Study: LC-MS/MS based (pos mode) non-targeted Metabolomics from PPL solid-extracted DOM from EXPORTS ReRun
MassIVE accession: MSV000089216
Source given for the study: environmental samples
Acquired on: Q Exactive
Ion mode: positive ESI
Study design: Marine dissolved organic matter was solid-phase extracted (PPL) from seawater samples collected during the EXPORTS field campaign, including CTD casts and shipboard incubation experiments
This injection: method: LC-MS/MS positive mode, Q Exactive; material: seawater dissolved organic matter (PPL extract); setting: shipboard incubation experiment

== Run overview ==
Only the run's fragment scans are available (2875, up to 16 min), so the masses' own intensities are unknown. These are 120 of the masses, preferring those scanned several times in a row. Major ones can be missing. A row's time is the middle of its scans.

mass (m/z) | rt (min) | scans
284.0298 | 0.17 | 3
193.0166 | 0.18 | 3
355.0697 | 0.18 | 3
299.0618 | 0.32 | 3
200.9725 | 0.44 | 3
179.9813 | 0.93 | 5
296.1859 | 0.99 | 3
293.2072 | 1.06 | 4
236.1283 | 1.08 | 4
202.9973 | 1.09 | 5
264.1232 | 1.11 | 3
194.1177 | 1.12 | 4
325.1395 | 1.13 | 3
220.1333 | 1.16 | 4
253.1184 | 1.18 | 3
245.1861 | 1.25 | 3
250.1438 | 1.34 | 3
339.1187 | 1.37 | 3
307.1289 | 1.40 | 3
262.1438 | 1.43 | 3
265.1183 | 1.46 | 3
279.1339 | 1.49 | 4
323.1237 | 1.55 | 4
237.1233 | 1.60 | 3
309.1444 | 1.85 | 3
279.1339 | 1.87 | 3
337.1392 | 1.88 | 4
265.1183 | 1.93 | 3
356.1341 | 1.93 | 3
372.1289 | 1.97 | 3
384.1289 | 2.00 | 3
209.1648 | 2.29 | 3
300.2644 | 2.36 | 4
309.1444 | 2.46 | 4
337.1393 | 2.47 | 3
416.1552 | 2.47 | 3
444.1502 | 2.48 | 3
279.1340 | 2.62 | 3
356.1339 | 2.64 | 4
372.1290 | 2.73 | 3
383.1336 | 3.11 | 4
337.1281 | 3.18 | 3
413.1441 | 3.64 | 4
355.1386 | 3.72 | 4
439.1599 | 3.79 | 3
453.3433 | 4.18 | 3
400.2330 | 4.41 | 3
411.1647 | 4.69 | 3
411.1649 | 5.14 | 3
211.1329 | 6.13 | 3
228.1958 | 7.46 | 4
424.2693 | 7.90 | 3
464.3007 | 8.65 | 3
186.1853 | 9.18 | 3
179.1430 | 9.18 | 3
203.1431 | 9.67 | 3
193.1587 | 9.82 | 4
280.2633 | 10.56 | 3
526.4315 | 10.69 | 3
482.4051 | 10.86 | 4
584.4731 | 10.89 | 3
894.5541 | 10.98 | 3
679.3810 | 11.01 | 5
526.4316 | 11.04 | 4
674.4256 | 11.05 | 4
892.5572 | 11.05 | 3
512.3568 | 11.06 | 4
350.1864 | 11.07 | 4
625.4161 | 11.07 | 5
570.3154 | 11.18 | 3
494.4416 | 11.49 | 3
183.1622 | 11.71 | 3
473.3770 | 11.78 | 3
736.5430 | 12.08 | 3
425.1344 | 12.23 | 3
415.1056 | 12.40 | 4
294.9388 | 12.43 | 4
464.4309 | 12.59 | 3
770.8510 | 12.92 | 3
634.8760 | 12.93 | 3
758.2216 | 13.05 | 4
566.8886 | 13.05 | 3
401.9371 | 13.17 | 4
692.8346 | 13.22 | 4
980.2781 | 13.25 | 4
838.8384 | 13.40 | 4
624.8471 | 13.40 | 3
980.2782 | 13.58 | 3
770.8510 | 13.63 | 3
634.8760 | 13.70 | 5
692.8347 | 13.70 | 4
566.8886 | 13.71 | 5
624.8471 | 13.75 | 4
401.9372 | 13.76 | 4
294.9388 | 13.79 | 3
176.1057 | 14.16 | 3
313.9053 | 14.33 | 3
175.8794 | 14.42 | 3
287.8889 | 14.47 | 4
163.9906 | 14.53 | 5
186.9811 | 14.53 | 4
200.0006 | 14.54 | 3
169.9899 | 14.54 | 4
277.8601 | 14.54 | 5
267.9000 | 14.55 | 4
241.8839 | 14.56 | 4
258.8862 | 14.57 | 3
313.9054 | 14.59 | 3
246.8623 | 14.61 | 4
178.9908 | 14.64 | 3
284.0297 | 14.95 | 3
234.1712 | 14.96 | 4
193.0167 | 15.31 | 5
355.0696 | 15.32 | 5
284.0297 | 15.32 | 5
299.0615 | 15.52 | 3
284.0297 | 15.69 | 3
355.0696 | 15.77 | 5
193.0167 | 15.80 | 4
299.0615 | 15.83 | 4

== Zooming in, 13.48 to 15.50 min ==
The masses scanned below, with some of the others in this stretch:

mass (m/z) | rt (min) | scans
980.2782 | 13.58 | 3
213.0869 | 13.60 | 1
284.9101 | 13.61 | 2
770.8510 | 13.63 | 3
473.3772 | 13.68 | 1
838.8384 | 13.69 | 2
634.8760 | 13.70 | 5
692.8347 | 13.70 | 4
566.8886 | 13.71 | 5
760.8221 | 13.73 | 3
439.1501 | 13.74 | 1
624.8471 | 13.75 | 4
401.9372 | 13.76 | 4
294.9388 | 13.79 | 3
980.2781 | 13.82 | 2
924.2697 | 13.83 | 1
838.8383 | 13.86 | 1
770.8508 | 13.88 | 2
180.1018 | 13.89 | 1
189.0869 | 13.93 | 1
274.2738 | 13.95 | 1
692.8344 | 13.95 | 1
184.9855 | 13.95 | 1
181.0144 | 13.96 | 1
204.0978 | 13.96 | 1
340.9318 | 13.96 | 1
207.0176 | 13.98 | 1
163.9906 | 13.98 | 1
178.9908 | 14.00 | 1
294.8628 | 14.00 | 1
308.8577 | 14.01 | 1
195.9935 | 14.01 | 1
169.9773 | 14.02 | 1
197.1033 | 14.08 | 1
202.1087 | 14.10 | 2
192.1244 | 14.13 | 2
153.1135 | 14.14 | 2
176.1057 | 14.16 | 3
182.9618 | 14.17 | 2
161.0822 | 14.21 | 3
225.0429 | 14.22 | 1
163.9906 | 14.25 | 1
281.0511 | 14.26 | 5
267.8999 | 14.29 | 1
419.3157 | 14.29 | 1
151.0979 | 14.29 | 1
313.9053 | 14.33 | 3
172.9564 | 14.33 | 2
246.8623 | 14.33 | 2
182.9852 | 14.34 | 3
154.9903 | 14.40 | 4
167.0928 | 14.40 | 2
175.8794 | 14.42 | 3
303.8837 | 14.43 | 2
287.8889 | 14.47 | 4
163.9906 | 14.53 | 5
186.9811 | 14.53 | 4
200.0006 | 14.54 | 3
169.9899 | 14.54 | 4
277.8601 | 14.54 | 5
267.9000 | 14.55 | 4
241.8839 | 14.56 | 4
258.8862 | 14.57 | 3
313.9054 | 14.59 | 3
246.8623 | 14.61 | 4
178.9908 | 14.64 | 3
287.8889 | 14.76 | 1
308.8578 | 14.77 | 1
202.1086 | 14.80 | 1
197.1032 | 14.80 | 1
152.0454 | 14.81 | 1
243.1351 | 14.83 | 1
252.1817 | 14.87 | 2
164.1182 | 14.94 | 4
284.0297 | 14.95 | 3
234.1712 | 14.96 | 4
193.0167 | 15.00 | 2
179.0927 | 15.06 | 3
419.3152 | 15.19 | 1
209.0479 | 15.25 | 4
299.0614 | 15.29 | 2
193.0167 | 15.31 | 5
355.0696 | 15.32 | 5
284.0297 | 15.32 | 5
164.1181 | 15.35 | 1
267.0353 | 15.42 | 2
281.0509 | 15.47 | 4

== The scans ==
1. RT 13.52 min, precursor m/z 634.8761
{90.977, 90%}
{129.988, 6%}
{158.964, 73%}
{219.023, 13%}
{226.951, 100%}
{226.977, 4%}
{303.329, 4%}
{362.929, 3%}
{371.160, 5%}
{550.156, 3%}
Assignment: Likely salt cluster ion.

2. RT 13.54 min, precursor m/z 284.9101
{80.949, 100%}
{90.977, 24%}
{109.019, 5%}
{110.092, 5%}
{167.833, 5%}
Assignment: Likely inorganic or metal-containing ion.

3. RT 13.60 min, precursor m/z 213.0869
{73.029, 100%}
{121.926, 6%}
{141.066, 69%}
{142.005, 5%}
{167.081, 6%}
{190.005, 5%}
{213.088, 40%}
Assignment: Ion C9H13N2O4+, likely [M+H]+ of C9H12N2O4; structure open.
Candidates for C9H12N2O4 [M+H]+, with the chance of each: 0.15 3-[3-(2-carboxyethyl)imidazol-3-ium-1-yl]propanoic acid, O=C([O-])CC[n+]1ccn(CCC(=O)O)c1 | 0.85 other
Peaks: 73.029 = C3H5O2+ | 141.066 = C6H9N2O2+ | 167.081 = C8H11N2O2+ | 213.088 = C9H13N2O4+ precursor

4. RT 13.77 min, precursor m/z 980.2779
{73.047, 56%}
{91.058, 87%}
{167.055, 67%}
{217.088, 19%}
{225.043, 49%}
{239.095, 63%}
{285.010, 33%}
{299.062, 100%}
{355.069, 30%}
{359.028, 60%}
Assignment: Likely siloxane background ion.

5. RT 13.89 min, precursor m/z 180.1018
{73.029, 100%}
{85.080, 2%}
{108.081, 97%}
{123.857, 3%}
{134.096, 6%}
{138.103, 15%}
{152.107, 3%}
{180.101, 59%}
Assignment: The ion is C10H14NO2+.
Peaks: 73.029 = C3H5O2+ | 108.081 = C7H10N+ | 134.096 = C9H12N+ | 180.101 = C10H14NO2+ precursor

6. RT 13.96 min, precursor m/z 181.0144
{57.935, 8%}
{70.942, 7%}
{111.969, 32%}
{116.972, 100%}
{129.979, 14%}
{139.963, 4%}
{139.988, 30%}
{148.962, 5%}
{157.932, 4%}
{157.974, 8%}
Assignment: Likely inorganic or metal-containing ion.

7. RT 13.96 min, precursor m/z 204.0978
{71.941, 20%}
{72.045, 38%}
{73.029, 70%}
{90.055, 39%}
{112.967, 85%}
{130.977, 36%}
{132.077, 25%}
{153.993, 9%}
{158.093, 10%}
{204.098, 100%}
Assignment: Tentative composition C7H14N3O4+. A better scan would help confirm this.
Peaks: 72.045 = C3H6NO+ | 73.029 = C3H5O2+ | 90.055 = C3H8NO2+ | 132.077 = C4H10N3O2+ | 158.093 = C6H12N3O2+ | 204.098 = C7H14N3O4+ precursor

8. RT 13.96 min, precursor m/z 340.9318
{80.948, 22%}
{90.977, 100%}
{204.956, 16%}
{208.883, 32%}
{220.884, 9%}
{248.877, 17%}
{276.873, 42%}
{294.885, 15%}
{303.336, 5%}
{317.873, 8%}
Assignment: Likely inorganic or metal-containing ion.

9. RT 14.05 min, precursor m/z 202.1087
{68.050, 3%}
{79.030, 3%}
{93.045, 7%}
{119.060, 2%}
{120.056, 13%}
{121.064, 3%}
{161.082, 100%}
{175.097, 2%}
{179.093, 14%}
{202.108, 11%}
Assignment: The ion is C10H12N5+.
Peaks: 93.045 = C5H5N2+ | 120.056 = C6H6N3+ | 161.082 = C8H9N4+ | 202.108 = C10H12N5+ precursor

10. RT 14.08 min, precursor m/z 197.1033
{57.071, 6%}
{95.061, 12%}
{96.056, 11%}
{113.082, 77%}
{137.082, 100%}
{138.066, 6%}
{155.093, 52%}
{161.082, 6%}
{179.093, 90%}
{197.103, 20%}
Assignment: Ion C8H13N4O2+, likely [M+H]+ of C8H12N4O2; structure open.
Peaks: 57.071 = C4H9+ | 95.061 = C5H7N2+ | 96.056 = C4H6N3+ | 113.082 = C4H9N4+ | 137.082 = C6H9N4+ | 138.066 = C6H8N3O+ | 155.093 = C6H11N4O+ | 161.082 = C8H9N4+ | 179.093 = C8H11N4O+ | 197.103 = C8H13N4O2+ precursor

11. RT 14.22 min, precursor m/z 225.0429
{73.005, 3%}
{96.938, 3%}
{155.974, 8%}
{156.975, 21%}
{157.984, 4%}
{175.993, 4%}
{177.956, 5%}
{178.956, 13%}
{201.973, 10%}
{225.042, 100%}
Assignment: Likely inorganic or metal-containing ion.

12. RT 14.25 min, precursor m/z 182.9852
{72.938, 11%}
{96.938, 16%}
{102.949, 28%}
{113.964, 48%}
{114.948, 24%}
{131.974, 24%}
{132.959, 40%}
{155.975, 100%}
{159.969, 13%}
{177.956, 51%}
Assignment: Likely inorganic or metal-containing ion.

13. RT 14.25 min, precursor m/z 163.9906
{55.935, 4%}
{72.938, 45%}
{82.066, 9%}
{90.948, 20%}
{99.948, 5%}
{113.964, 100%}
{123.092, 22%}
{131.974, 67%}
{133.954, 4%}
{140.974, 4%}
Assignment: Likely inorganic or metal-containing ion.

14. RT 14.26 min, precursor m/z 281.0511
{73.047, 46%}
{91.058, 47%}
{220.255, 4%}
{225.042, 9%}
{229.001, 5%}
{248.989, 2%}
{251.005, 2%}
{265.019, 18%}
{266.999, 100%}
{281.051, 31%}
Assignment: Likely siloxane background ion.

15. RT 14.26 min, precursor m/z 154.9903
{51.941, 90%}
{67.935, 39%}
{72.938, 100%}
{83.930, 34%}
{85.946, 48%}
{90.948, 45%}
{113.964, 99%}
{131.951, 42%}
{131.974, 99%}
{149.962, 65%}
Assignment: Likely inorganic or metal-containing ion.

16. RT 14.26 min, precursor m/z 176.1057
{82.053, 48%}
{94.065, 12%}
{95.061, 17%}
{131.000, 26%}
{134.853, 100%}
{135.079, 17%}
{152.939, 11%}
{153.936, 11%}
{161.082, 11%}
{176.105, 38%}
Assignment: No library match. Formula: undetermined. Fragments with one fitting formula: 94.065 C6H8N+.

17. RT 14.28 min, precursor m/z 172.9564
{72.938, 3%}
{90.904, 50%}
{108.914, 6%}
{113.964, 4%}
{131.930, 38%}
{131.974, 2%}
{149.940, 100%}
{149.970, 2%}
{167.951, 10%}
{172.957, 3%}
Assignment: Likely inorganic or metal-containing ion.

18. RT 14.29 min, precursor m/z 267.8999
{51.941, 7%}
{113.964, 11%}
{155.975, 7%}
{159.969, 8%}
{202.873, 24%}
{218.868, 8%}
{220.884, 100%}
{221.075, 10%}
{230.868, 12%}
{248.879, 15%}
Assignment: Likely inorganic or metal-containing ion.

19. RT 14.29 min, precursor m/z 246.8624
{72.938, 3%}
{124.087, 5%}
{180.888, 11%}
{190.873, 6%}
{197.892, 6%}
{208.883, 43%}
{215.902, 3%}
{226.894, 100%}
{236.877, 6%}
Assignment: Likely inorganic or metal-containing ion.

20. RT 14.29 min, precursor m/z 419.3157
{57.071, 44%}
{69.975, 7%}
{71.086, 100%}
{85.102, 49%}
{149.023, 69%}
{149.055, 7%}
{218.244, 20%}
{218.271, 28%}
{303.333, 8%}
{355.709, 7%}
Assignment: Ion C26H43O4+, likely [M+H]+ of C26H42O4; structure open.
Peaks: 57.071 = C4H9+ | 71.086 = C5H11+ | 85.102 = C6H13+ | 149.023 = C8H5O3+

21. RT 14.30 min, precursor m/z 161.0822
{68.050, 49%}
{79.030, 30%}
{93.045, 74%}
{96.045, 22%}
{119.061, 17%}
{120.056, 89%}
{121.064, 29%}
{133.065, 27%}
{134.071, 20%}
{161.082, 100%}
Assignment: The ion is C8H9N4+.
Peaks: 68.050 = C4H6N+ | 79.030 = C4H3N2+ | 93.045 = C5H5N2+ | 119.061 = C7H7N2+ | 120.056 = C6H6N3+ | 121.064 = C6H7N3+• | 134.071 = C7H8N3+ | 161.082 = C8H9N4+ precursor

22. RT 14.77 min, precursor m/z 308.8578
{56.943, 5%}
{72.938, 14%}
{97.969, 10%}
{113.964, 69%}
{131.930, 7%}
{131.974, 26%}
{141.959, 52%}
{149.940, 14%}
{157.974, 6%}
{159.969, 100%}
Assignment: Likely inorganic or metal-containing ion.

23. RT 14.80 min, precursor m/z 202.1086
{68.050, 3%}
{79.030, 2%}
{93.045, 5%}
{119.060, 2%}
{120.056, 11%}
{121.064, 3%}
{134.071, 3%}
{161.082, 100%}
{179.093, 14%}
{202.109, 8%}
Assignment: The ion is C10H12N5+.
Peaks: 93.045 = C5H5N2+ | 120.056 = C6H6N3+ | 161.082 = C8H9N4+ | 202.109 = C10H12N5+ precursor

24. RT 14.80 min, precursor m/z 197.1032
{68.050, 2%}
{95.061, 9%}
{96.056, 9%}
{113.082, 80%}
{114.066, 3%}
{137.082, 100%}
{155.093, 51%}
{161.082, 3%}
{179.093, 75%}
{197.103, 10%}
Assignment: Ion C8H13N4O2+, likely [M+H]+ of C8H12N4O2; structure open.
Peaks: 95.061 = C5H7N2+ | 96.056 = C4H6N3+ | 113.082 = C4H9N4+ | 137.082 = C6H9N4+ | 155.093 = C6H11N4O+ | 179.093 = C8H11N4O+ | 197.103 = C8H13N4O2+ precursor

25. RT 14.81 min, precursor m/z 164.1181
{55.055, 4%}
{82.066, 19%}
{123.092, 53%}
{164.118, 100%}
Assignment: The ion is C9H14N3+.
Peaks: 55.055 = C4H7+ | 82.066 = C5H8N+ | 123.092 = C7H11N2+ | 164.118 = C9H14N3+ precursor

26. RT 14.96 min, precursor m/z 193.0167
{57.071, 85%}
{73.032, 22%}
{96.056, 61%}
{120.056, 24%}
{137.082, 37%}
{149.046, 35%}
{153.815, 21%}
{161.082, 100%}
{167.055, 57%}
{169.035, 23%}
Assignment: Reads as magnesium adduct ion (MgC8H9O2S+). A better scan would help confirm this.

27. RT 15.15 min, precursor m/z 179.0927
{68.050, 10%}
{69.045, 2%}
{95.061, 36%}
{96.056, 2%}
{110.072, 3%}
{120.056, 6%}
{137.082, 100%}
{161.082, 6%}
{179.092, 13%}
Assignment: The ion is C8H11N4O+.
Peaks: 68.050 = C4H6N+ | 95.061 = C5H7N2+ | 120.056 = C6H6N3+ | 137.082 = C6H9N4+ | 161.082 = C8H9N4+ | 179.092 = C8H11N4O+ precursor

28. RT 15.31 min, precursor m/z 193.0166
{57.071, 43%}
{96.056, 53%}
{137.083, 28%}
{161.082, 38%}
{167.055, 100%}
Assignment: Reads as magnesium adduct ion (MgC8H9O2S+). A better scan would help confirm this.

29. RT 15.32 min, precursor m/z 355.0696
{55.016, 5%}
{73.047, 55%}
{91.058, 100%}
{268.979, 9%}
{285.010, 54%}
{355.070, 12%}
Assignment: Likely siloxane background ion.

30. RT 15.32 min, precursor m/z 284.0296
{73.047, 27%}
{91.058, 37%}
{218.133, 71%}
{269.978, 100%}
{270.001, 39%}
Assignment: Likely inorganic or metal-containing ion. A better scan would help confirm this.

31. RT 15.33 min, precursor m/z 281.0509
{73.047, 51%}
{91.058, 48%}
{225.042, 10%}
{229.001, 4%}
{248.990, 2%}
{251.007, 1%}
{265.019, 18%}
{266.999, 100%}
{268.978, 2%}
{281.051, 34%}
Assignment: Likely siloxane background ion.

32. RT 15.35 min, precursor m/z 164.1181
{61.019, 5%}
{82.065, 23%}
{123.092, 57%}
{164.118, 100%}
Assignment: The ion is C9H14N3+.
Peaks: 82.065 = C5H8N+ | 123.092 = C7H11N2+ | 164.118 = C9H14N3+ precursor

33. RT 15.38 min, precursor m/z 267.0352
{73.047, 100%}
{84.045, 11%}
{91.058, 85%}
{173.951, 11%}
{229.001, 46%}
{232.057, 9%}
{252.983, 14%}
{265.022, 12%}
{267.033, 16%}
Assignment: Reads as iron adduct ion (FeC8H19O4S+). A better scan would help confirm this.

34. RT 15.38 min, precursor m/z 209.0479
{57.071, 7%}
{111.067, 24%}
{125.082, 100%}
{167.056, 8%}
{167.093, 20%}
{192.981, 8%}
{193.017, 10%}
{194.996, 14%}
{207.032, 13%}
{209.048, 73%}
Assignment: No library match. Formula: undetermined. Fragments with one fitting formula: 111.067 C4H7N4+.

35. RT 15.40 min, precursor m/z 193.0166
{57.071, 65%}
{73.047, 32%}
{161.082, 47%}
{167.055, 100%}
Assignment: Likely siloxane background ion.

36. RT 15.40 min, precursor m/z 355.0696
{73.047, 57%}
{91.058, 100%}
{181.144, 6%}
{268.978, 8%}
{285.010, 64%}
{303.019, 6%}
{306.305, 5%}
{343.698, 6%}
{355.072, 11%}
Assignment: Likely siloxane background ion.

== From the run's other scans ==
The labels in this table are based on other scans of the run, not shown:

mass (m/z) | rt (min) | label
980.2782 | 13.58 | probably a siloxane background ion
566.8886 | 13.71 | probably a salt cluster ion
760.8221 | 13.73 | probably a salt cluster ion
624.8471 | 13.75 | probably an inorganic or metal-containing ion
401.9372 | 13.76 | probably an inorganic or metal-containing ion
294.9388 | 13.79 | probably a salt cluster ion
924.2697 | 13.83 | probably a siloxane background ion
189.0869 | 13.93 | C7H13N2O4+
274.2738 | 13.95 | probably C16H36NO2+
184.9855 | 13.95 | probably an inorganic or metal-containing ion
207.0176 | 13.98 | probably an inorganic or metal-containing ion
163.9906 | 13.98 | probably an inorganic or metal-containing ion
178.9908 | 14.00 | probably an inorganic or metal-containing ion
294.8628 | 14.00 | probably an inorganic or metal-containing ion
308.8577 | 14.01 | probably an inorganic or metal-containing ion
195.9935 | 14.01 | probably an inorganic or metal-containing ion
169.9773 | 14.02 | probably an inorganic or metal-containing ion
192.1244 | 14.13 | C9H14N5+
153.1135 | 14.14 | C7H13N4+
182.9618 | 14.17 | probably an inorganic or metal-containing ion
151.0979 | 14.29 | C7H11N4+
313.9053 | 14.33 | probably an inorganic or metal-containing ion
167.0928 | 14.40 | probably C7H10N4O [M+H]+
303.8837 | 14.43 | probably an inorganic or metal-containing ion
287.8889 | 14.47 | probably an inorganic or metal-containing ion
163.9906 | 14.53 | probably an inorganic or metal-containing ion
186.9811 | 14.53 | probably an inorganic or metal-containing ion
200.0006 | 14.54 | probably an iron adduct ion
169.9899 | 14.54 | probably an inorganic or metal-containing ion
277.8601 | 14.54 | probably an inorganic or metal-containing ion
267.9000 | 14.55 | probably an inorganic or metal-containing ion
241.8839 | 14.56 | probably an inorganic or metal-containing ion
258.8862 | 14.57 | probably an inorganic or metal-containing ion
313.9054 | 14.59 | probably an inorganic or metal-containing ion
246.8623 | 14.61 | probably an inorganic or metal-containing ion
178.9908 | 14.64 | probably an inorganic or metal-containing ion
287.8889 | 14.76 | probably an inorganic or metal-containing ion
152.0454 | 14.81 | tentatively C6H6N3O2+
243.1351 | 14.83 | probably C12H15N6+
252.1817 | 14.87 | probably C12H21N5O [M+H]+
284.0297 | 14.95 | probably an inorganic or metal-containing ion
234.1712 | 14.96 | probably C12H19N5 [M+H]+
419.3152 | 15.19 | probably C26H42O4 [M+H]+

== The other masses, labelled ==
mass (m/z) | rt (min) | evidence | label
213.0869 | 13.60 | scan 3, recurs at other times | probably C9H12N2O4 [M+H]+ (perhaps background, or a peak's tail)
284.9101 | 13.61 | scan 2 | probably an inorganic or metal-containing ion
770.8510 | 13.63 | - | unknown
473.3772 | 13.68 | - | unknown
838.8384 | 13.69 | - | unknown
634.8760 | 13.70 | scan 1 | probably a salt cluster ion
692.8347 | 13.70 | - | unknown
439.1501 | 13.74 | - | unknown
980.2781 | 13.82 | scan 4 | probably a siloxane background ion
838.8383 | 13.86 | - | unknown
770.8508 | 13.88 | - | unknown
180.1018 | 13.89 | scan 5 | C10H14NO2+
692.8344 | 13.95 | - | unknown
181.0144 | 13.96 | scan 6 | probably an inorganic or metal-containing ion
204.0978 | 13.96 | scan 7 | tentatively C7H14N3O4+
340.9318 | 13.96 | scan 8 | probably an inorganic or metal-containing ion
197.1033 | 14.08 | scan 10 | probably C8H12N4O2 [M+H]+
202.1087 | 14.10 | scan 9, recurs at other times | C10H12N5+ (perhaps background, or a peak's tail)
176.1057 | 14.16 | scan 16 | unknown
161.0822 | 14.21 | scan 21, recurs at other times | C8H9N4+ (perhaps background, or a peak's tail)
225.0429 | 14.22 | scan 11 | probably an inorganic or metal-containing ion
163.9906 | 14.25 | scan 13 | probably an inorganic or metal-containing ion
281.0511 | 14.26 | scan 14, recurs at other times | probably a siloxane background ion (perhaps background, or a peak's tail)
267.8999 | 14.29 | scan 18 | probably an inorganic or metal-containing ion
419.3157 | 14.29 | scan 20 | probably C26H42O4 [M+H]+
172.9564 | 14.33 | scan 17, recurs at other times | probably an inorganic or metal-containing ion (perhaps background, or a peak's tail)
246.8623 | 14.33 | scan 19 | probably an inorganic or metal-containing ion
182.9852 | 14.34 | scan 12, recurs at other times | probably an inorganic or metal-containing ion (perhaps background, or a peak's tail)
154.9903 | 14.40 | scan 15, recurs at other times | probably an inorganic or metal-containing ion (perhaps background, or a peak's tail)
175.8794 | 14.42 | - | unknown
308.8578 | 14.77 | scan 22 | probably an inorganic or metal-containing ion
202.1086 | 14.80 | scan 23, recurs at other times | C10H12N5+ (perhaps background, or a peak's tail)
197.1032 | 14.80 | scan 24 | probably C8H12N4O2 [M+H]+
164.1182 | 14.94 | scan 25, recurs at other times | C9H14N3+ (perhaps background, or a peak's tail)
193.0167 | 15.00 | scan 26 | probably a magnesium adduct ion
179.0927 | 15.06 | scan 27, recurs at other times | C8H11N4O+ (perhaps background, or a peak's tail)
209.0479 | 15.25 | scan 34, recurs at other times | unknown (perhaps background, or a peak's tail)
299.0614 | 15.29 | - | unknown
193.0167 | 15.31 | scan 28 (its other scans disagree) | probably a magnesium adduct ion
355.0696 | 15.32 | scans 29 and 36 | probably a siloxane background ion
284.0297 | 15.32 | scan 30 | probably an inorganic or metal-containing ion
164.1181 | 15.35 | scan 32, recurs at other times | C9H14N3+ (perhaps background, or a peak's tail)
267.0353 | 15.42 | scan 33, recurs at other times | probably an iron adduct ion (perhaps background, or a peak's tail)
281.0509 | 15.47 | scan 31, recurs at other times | probably a siloxane background ion (perhaps background, or a peak's tail)